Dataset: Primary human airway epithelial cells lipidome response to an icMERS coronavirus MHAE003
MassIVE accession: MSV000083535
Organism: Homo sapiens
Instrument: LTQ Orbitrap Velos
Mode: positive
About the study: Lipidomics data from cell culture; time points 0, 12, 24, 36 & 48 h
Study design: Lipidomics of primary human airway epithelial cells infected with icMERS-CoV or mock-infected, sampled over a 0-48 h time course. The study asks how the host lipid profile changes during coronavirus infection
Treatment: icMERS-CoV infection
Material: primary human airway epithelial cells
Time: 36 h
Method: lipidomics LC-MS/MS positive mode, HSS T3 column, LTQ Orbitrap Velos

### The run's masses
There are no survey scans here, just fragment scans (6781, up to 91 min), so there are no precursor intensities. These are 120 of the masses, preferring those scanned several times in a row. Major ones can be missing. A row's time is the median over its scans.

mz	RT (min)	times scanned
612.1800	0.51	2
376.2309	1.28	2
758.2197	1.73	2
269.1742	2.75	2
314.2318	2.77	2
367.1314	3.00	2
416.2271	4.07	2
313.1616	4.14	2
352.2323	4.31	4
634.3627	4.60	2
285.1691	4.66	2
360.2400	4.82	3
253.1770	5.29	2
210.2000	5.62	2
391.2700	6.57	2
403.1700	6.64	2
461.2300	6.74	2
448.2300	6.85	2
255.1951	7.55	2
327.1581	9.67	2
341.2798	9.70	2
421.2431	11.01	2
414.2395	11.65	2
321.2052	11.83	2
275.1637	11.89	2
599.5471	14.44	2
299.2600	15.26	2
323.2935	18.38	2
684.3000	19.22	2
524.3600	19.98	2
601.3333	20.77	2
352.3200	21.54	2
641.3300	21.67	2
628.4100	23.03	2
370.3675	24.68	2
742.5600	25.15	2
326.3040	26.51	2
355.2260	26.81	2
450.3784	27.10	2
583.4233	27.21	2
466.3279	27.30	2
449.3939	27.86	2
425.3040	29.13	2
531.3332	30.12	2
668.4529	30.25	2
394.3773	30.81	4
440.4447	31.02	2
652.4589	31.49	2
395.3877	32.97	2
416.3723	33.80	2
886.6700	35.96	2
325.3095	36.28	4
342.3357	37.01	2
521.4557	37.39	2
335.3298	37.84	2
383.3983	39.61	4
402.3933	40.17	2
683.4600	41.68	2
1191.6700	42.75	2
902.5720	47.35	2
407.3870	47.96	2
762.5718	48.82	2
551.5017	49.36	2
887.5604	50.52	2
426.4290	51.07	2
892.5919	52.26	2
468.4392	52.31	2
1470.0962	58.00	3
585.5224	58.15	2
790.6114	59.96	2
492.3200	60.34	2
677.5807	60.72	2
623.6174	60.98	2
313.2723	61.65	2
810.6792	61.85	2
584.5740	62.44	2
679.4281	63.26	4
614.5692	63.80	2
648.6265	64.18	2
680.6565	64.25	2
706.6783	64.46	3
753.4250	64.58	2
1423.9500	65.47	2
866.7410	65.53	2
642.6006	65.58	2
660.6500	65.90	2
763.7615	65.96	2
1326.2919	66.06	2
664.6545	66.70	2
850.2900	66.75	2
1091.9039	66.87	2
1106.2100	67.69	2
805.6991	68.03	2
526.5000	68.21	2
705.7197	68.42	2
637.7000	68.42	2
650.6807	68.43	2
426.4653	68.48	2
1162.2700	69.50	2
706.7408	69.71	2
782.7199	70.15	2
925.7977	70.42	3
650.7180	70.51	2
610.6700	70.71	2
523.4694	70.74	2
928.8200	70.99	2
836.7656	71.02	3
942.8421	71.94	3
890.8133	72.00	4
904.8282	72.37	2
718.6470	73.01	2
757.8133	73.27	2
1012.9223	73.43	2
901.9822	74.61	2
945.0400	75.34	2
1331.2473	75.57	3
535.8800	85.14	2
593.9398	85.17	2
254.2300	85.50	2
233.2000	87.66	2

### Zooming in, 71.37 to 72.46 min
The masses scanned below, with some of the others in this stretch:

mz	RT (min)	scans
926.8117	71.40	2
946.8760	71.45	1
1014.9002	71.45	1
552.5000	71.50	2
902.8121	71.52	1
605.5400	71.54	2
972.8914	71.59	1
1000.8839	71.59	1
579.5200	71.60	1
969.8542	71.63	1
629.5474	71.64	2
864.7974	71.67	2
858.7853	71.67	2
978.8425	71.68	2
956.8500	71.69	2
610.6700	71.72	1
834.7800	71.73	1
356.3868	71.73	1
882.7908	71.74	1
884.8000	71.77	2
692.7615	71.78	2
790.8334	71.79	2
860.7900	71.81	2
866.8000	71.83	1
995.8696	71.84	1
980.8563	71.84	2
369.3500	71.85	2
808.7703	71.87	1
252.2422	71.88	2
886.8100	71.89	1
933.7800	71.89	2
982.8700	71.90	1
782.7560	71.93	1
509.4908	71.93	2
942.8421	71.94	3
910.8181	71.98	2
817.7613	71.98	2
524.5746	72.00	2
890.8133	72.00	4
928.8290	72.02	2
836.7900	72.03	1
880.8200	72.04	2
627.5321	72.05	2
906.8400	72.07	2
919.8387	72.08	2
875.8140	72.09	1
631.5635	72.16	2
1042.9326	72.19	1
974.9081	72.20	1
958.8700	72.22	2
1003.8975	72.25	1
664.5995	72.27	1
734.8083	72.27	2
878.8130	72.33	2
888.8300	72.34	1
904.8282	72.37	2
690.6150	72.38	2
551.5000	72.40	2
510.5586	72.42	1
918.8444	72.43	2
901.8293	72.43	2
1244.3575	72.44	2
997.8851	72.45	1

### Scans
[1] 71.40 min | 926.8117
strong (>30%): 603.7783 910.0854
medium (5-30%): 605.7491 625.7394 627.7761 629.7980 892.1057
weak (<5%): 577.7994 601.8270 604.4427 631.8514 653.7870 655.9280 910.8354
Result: Ion formula probably C59H108NO6+. A better scan would help confirm this.

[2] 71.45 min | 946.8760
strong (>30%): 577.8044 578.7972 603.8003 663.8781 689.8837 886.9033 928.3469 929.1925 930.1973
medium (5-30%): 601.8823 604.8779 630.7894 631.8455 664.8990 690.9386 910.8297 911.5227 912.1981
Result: Ion formula probably C60H116NO6+.

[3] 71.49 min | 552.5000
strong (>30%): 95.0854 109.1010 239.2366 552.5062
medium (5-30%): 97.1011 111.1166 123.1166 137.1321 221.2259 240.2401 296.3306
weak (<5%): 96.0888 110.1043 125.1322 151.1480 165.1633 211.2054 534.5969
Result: Small ions: 165.1633 C12H21+, 151.1480 C11H19+, 137.1321 C10H17+, 125.1322 C9H17+, 123.1166 C9H15+, 111.1166 C8H15+, 109.1010 C8H13+, 97.1011 C7H13+, 95.0854 C7H11+. Ranked ion formulas (unconfirmed): C34H66NO4+, score 0.24. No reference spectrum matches.

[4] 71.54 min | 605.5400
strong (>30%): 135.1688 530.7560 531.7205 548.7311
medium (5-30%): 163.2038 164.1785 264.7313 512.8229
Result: Ion formula probably C39H71O4+. The selected precursor is its M+2 isotope peak.

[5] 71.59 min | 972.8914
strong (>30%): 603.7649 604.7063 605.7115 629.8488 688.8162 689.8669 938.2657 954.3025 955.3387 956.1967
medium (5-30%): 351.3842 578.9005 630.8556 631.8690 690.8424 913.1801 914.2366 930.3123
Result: Ion formula probably C62H118NO6+.

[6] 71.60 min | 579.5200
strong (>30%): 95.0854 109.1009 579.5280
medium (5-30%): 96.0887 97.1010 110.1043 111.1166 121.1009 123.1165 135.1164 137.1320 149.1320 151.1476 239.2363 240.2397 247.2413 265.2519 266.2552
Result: Small ions: 151.1476 C11H19+, 149.1320 C11H17+, 137.1320 C10H17+, 135.1164 C10H15+, 123.1165 C9H15+, 121.1009 C9H13+, 111.1166 C8H15+, 109.1009 C8H13+, 97.1010 C7H13+, 95.0854 C7H11+. Formula: undetermined. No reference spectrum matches.

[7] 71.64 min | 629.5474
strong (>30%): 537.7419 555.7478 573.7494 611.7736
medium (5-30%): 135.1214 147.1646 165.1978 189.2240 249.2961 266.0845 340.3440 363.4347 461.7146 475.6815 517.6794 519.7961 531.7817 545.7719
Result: Ion formula C41H73O4+; adduct and structure open. A better scan would help confirm this.

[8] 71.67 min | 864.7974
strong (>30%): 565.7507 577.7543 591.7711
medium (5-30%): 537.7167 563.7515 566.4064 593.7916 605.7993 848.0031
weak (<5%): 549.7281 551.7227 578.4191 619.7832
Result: Ion formula probably C54H106NO6+.

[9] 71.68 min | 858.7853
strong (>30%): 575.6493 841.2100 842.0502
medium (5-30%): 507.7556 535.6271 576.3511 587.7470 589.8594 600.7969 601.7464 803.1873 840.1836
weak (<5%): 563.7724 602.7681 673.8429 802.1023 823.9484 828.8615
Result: Ion formula probably C55H104NO5+. A better scan would help confirm this.

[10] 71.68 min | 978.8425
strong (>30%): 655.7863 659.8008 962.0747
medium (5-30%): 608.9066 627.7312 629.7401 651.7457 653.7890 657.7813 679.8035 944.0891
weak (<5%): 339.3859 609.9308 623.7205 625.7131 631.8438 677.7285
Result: Ion formula probably C63H112NO6+.

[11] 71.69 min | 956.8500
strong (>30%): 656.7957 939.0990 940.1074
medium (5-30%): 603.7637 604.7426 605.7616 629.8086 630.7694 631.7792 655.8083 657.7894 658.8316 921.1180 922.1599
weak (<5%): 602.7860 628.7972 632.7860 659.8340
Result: Ion formula probably C61H112NO6+. The selected precursor is its M+2 isotope peak.

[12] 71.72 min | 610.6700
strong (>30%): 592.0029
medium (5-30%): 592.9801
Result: Likely inorganic or metal-containing ion. A better scan would help confirm this.

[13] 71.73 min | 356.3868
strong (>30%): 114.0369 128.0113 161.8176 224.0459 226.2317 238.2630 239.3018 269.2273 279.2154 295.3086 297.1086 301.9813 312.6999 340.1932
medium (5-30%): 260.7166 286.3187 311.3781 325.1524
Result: Ion formula probably C23H50NO+. A better scan would help confirm this. Some main peaks are unassigned, so the spectrum may be mixed.

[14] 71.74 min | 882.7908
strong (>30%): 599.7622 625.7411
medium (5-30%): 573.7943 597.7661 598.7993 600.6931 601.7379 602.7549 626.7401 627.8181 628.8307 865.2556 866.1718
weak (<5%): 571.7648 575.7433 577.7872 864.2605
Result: Ion formula probably C57H104NO5+. A better scan would help confirm this.

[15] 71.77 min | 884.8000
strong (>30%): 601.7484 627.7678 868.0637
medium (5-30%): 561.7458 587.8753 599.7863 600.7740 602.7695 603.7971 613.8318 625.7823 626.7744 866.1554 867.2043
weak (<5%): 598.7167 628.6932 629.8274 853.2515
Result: Ion formula probably C57H106NO5+. A better scan would help confirm this.

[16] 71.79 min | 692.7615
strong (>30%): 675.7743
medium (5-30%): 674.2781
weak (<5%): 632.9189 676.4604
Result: Likely inorganic or metal-containing ion.

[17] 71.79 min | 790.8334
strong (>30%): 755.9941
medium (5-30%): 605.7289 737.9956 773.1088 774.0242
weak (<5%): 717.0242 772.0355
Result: Ion formula probably C53H108NO2+. A better scan would help confirm this. Some main peaks are unassigned, so the spectrum may be mixed.

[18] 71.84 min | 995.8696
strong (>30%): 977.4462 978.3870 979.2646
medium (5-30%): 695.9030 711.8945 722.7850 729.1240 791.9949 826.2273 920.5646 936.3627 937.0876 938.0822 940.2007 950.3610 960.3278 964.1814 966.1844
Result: Ion formula probably C63H115N2O6+. This ion alone may not settle the call.

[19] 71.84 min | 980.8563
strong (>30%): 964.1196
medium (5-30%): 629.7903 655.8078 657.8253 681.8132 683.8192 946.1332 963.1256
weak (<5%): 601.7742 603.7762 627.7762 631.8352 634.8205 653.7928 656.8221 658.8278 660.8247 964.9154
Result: Ion formula probably C63H114NO6+. A better scan would help confirm this. Some main peaks are unassigned, so the spectrum may be mixed.

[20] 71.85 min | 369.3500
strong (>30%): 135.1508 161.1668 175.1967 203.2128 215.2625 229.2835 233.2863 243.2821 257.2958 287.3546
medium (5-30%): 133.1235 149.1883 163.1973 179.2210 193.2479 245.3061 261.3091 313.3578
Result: Ion formula C27H45+; adduct and structure open. A better scan would help confirm this. Some main peaks are unassigned, so the spectrum may be mixed.

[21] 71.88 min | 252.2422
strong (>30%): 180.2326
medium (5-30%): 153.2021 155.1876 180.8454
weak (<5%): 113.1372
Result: Ion formula C15H30N3+; adduct and structure open. A better scan would help confirm this. Some main peaks are unassigned, so the spectrum may be mixed.

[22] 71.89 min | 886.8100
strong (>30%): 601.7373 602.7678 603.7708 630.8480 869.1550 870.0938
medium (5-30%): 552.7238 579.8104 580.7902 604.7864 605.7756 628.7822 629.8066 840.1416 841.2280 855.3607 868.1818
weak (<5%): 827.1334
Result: Ion formula probably C57H106NO5+. The selected precursor is its M+2 isotope peak.

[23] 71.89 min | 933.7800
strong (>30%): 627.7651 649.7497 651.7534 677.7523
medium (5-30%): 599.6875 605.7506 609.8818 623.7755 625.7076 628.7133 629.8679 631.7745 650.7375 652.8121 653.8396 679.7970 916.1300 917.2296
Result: Ion formula probably C59H106NaO6+. This ion alone may not settle the call.

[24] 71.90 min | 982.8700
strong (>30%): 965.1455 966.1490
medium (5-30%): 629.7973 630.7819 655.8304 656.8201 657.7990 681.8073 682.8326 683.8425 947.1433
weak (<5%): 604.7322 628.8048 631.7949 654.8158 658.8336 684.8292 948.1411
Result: Ion formula probably C63H114NO6+. The selected precursor is its M+2 isotope peak.

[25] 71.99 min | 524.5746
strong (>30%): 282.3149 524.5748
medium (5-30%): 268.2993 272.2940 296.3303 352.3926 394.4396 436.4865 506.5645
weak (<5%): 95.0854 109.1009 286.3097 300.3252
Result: Ion C35H74NO+, likely [M]+ of C35H74NO; structure open. Likely class: Organonitrogen compounds.
Annotated peaks:
  268.2993 C18H38N+
  272.2940 C17H38NO+
  282.3149 C19H40N+
  296.3303 C20H42N+
  300.3252 C19H42NO+
  352.3926 C24H50N+
  394.4396 C27H56N+
  436.4865 C30H62N+ (loss of C5H12O)
  506.5645 C35H72N+ (loss of H2O)
  524.5748 C35H74NO+ precursor

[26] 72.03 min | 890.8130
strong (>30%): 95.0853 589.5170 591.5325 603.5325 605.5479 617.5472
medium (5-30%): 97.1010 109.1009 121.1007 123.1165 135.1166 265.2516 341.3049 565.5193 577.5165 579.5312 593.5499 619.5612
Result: [M+NH4]+ of TG 53:2, C56H104O6 (rule-based lipid annotation).
Annotated peaks:
  95.0853 C7H11+
  97.1010 C7H13+
  109.1009 C8H13+
  121.1007 C9H13+
  123.1165 C9H15+
  135.1166 C10H15+
  265.2516 C18H33O+
  341.3049 C21H41O3+
  565.5193 C36H69O4+
  577.5165 C37H69O4+
  579.5312 C37H71O4+
  589.5170 C38H69O4+
  591.5325 C38H71O4+
  593.5499 C38H73O4+
  603.5325 C39H71O4+
  605.5479 C39H73O4+
  617.5472 C40H73O4+
  619.5612 C40H75O4+

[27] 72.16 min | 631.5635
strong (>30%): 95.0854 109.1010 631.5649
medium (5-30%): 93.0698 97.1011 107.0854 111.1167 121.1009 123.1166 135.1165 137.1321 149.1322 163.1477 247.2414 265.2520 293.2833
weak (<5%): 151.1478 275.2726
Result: Ion formula C41H75O4+; adduct and structure open. Likely class: Glycerolipids.
Annotated peaks:
  93.0698 C7H9+
  95.0854 C7H11+
  97.1011 C7H13+
  107.0854 C8H11+
  109.1010 C8H13+
  111.1167 C8H15+
  121.1009 C9H13+
  123.1166 C9H15+
  135.1165 C10H15+
  137.1321 C10H17+
  149.1322 C11H17+
  151.1478 C11H19+
  163.1477 C12H19+
  247.2414 C18H31+
  265.2520 C18H33O+
  275.2726 C20H35+
  293.2833 C20H37O+
  631.5649 C41H75O4+ precursor

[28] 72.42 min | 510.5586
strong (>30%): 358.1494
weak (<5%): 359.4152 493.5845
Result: Ion formula probably C34H72NO+. Some main peaks are unassigned, so the spectrum may be mixed.

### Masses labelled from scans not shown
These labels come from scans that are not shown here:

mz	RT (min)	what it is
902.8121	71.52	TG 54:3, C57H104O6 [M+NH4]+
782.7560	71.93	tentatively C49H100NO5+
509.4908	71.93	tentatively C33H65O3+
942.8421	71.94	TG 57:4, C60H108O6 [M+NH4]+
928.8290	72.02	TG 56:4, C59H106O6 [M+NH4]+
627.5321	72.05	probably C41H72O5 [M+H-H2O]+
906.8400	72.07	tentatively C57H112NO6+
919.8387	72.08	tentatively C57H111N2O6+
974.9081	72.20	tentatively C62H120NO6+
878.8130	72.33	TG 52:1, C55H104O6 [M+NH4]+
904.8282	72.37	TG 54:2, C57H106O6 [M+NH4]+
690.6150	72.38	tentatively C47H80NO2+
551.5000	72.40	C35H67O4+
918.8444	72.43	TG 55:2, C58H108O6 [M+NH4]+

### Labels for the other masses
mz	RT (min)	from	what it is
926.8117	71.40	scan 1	tentatively C59H108NO6+
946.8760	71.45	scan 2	tentatively C60H116NO6+
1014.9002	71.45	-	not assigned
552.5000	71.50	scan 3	not assigned
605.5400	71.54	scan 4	perhaps an isotope peak of C39H71O4+
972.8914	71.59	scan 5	tentatively C62H118NO6+
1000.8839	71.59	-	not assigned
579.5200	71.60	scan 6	not assigned
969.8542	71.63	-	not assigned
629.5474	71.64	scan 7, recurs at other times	probably C41H73O4+ (perhaps background, or a peak's tail)
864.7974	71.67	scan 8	tentatively C54H106NO6+
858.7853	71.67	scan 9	tentatively C55H104NO5+
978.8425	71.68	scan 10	tentatively C63H112NO6+
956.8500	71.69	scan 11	perhaps an isotope peak of C61H112NO6+
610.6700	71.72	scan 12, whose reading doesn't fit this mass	not assigned
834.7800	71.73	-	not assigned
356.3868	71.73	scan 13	tentatively C23H50NO+ (the spectrum may be mixed)
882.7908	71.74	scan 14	tentatively C57H104NO5+
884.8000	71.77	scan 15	tentatively C57H106NO5+
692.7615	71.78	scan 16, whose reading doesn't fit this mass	not assigned
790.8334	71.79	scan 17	tentatively C53H108NO2+ (the spectrum may be mixed)
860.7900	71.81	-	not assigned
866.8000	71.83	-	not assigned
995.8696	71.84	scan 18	tentatively C63H115N2O6+
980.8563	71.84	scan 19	tentatively C63H114NO6+ (the spectrum may be mixed)
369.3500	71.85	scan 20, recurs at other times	probably C27H45+ (the spectrum may be mixed) (perhaps background, or a peak's tail)
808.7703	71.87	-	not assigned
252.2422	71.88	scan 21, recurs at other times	probably C15H30N3+ (the spectrum may be mixed) (perhaps background, or a peak's tail)
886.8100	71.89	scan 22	perhaps an isotope peak of C57H106NO5+
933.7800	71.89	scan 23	tentatively C59H106NaO6+
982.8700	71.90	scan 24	perhaps an isotope peak of C63H114NO6+
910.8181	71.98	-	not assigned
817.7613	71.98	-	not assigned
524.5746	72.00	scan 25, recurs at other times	probably C35H74NO [M]+ (perhaps background, or a peak's tail)
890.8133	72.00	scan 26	TG 53:2, C56H104O6 [M+NH4]+
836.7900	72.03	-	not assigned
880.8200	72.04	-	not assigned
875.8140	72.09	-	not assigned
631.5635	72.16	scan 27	C41H75O4+
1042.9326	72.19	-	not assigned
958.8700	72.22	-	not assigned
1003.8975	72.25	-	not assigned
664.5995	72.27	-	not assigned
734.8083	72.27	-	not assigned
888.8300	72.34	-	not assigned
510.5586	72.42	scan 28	tentatively C34H72NO+ (the spectrum may be mixed)
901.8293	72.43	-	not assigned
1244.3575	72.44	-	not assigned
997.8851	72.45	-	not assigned